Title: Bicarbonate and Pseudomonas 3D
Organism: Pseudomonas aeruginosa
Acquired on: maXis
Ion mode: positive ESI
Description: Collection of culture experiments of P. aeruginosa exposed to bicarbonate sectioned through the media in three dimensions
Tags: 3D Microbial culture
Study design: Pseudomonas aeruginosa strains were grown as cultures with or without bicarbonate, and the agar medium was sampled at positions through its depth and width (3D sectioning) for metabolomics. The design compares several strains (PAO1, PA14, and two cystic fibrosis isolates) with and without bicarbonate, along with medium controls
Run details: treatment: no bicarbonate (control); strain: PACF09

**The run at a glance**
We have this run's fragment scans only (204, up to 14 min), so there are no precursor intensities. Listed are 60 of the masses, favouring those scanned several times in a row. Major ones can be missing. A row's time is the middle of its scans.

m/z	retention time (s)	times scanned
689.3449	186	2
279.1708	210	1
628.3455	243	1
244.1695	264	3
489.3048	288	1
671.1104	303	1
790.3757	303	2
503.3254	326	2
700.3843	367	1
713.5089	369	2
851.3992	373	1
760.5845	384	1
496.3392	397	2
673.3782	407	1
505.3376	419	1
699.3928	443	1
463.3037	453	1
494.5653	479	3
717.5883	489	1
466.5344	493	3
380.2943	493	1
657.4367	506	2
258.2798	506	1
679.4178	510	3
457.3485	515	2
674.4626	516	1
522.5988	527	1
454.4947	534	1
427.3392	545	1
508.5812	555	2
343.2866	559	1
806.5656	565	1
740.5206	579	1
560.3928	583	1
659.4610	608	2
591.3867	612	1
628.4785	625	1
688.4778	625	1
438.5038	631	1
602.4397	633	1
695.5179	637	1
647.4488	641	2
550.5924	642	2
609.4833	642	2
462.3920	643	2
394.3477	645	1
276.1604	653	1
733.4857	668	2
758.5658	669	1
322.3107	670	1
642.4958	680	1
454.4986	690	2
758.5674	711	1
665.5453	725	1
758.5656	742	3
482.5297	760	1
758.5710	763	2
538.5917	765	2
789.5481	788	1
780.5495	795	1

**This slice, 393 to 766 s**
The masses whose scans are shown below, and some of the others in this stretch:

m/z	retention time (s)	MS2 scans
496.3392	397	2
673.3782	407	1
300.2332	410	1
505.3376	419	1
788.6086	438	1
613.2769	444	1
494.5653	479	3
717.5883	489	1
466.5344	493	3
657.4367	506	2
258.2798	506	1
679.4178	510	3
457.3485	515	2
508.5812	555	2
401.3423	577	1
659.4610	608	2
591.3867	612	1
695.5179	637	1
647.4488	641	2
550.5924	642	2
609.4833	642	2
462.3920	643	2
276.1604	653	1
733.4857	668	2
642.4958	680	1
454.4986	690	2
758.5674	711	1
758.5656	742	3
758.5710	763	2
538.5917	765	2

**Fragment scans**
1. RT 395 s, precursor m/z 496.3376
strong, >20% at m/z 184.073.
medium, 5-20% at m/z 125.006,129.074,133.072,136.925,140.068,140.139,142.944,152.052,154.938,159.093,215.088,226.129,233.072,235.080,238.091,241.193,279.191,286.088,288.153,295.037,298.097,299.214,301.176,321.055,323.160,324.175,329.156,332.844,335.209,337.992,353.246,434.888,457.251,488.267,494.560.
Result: Ion formula C24H51NO7P+; adduct and structure open. This scan alone may not settle the call. Estimated probability 0.92.
Peak assignments:
- 154.938: CO7P+
- 184.073: C5H15NO4P+
- 241.193: C18H25+
- 301.176: C12H30O6P+
- 323.160: C14H28O6P+
- 353.246: C17H38O5P+

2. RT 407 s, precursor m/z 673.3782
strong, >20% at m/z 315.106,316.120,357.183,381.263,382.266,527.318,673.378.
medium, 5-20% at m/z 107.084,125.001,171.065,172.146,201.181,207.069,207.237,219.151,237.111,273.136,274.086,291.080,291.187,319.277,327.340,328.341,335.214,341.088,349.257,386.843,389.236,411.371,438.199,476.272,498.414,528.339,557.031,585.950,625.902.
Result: Ion formula probably C32H58NaO13+. Estimated probability 0.57.
Peak assignments:
- 171.065: C8H11O4+
- 237.111: C13H17O4+
- 341.088: C15H17O9+
- 349.257: C18H37O6+
- 527.318: C26H48NaO9+
- 673.378: precursor
Ranked candidates for C32H58O13 [M+Na]+:
- 0.38 Rha-Rha-C10-C10, CCCCCCCC(CC(=O)O)OC(=O)CC(CCCCCCC)OC1OC(C)C(O)C(O)C1OC1OC(C)C(O)C(O)C1O
- 0.62 something else

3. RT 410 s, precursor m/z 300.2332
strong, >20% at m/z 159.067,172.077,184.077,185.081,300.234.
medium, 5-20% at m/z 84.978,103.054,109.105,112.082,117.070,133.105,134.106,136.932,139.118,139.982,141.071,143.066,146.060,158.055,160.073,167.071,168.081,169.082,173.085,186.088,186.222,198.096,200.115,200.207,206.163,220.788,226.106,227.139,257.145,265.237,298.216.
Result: By mass alone: 141.071 C11H9+, 117.070 C9H9+, 103.054 C8H7+.

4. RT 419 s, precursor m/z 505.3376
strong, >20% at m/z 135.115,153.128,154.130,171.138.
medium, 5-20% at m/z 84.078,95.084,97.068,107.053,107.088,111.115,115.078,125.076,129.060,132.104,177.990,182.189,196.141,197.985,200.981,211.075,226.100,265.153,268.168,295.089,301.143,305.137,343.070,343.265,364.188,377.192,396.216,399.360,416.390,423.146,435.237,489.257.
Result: [M+H]+ of C26H48O9; a weak lead is Rha-C10-C10, CCCCCCCC(CC(=O)O)OC(=O)CC(CCCCCCC)OC1OC(C)C(O)C(O)C1O or something close to it. Much of the strong signal is not assigned to this ion.

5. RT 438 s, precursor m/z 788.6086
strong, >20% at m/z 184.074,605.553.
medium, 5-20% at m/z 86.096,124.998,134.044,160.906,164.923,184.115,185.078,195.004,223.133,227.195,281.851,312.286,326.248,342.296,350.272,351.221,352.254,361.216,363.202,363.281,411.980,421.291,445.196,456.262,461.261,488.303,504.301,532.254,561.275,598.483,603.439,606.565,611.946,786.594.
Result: Ion formula probably C44H85NO8P+. What was isolated is the M+2 isotope of that ion. Estimated probability 0.69.

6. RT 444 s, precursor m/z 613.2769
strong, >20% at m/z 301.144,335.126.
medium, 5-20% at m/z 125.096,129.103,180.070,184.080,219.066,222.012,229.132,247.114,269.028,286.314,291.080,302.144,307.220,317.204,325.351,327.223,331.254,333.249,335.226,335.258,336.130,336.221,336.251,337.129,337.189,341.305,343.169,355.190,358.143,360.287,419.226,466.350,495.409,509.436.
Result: By mass alone: 129.103 C6H13N2O+.

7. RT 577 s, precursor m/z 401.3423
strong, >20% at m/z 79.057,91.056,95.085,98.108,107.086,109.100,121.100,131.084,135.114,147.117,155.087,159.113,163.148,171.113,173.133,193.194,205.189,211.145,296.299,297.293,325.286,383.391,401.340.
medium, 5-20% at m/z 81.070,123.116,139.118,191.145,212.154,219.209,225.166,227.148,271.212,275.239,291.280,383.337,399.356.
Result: Ion formula C27H45O2+; adduct and structure open. Much of the strong signal is not assigned to this ion.

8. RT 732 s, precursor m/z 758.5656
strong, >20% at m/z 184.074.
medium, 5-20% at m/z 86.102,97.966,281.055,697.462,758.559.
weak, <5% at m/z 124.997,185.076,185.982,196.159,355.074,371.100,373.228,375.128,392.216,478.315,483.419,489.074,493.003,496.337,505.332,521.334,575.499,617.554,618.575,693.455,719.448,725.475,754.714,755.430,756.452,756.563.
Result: PC 34:2, C42H80NO8P, [M+H]+; phosphatidylcholine by its class-specific fragments. Sum composition; the individual chains are not resolved.
Peak assignments:
- 281.055: C13H14O5P+
- 758.559: precursor

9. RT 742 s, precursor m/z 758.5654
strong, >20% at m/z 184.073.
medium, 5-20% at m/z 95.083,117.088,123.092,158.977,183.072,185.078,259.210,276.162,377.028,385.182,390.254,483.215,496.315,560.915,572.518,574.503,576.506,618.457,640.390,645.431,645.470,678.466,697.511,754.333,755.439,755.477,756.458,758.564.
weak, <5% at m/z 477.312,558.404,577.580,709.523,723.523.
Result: Level 3: PC 34:2 | C42H80NO8P | [M+H]+. Only the total of carbons and double bonds is known.
Peak assignments:
- 184.073: C5H15NO4P+
- 576.506: C33H71NO4P+
- 697.511: C40H74O7P+ (loss of C2H7NO)
- 758.564: precursor

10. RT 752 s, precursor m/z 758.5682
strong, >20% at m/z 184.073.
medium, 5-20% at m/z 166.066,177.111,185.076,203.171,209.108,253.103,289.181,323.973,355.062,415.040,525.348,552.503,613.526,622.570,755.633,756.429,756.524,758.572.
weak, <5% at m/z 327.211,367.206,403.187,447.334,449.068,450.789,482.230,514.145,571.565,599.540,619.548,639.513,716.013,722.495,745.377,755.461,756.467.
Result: Level 3: PC 34:2 | C42H80NO8P | [M+H]+.
Peak assignments:
- 166.066: C12H8N+
- 184.073: C5H15NO4P+
- 253.103: C20H13+
- 289.181: C18H25O3+
- 599.540: C40H71O3+
- 758.572: precursor

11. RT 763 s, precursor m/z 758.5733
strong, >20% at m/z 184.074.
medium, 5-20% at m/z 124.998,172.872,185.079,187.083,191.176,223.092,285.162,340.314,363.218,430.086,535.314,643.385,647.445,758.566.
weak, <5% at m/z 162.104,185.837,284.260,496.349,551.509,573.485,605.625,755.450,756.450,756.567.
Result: phosphatidylcholine; PC 34:2; C42H80NO8P; [M+H]+.
Peak assignments:
- 284.260: C17H34NO2+
- 363.218: C21H31O5+
- 573.485: C37H65O4+
- 758.566: precursor

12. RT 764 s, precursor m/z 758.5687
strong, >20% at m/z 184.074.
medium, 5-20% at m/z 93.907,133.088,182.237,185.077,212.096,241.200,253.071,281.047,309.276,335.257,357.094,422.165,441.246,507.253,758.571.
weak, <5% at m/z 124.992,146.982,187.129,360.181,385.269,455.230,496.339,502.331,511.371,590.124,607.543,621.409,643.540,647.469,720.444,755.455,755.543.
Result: Ion C42H81NO8P+, likely [M+H]+ of C42H80NO8P; structure open. Estimated probability 1.00. Class: Glycerophospholipids.
Peak assignments:
- 184.074: C5H15NO4P+
- 309.276: C20H37O2+
- 335.257: C21H35O3+
- 360.181: C20H26NO5+
- 385.269: C18H42O6P+
- 496.339: C24H51NO7P+
- 502.331: C26H49NO6P+
- 511.371: C26H56O7P+
- 643.540: C38H76O5P+
- 758.571: precursor

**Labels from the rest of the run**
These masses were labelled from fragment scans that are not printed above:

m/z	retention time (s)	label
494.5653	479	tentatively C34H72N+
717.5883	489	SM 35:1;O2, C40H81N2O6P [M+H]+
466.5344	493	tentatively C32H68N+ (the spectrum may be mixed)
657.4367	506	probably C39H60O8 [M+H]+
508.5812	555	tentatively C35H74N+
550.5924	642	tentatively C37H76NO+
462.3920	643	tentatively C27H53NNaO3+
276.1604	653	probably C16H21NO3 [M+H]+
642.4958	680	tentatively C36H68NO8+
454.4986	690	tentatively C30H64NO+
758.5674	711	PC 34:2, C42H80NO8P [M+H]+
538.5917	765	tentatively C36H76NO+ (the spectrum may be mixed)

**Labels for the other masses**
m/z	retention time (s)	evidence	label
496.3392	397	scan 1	probably C24H51NO7P+
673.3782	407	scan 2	tentatively C32H58NaO13+
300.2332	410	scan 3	unlabelled
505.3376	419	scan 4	tentatively Rha-C10-C10 or an isomer, C26H48O9 [M+H]+ (the spectrum may be mixed)
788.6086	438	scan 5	perhaps an isotope peak of C44H85NO8P+
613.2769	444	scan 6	unlabelled
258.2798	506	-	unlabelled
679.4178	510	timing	probably [M+Na]+ of the molecule that gives 657.4367 (C39H60O8)
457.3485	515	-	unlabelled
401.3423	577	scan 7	probably C27H45O2+ (the spectrum may be mixed)
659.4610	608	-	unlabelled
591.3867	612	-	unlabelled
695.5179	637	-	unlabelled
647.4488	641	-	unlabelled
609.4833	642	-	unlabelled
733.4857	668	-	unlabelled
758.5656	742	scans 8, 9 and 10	PC 34:2, C42H80NO8P [M+H]+
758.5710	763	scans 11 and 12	PC 34:2, C42H80NO8P [M+H]+

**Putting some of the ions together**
- At 506 s, 2 masses probably come from one molecule, C39H60O8: 657.4367 [M+H]+ and 679.4178 [M+Na]+.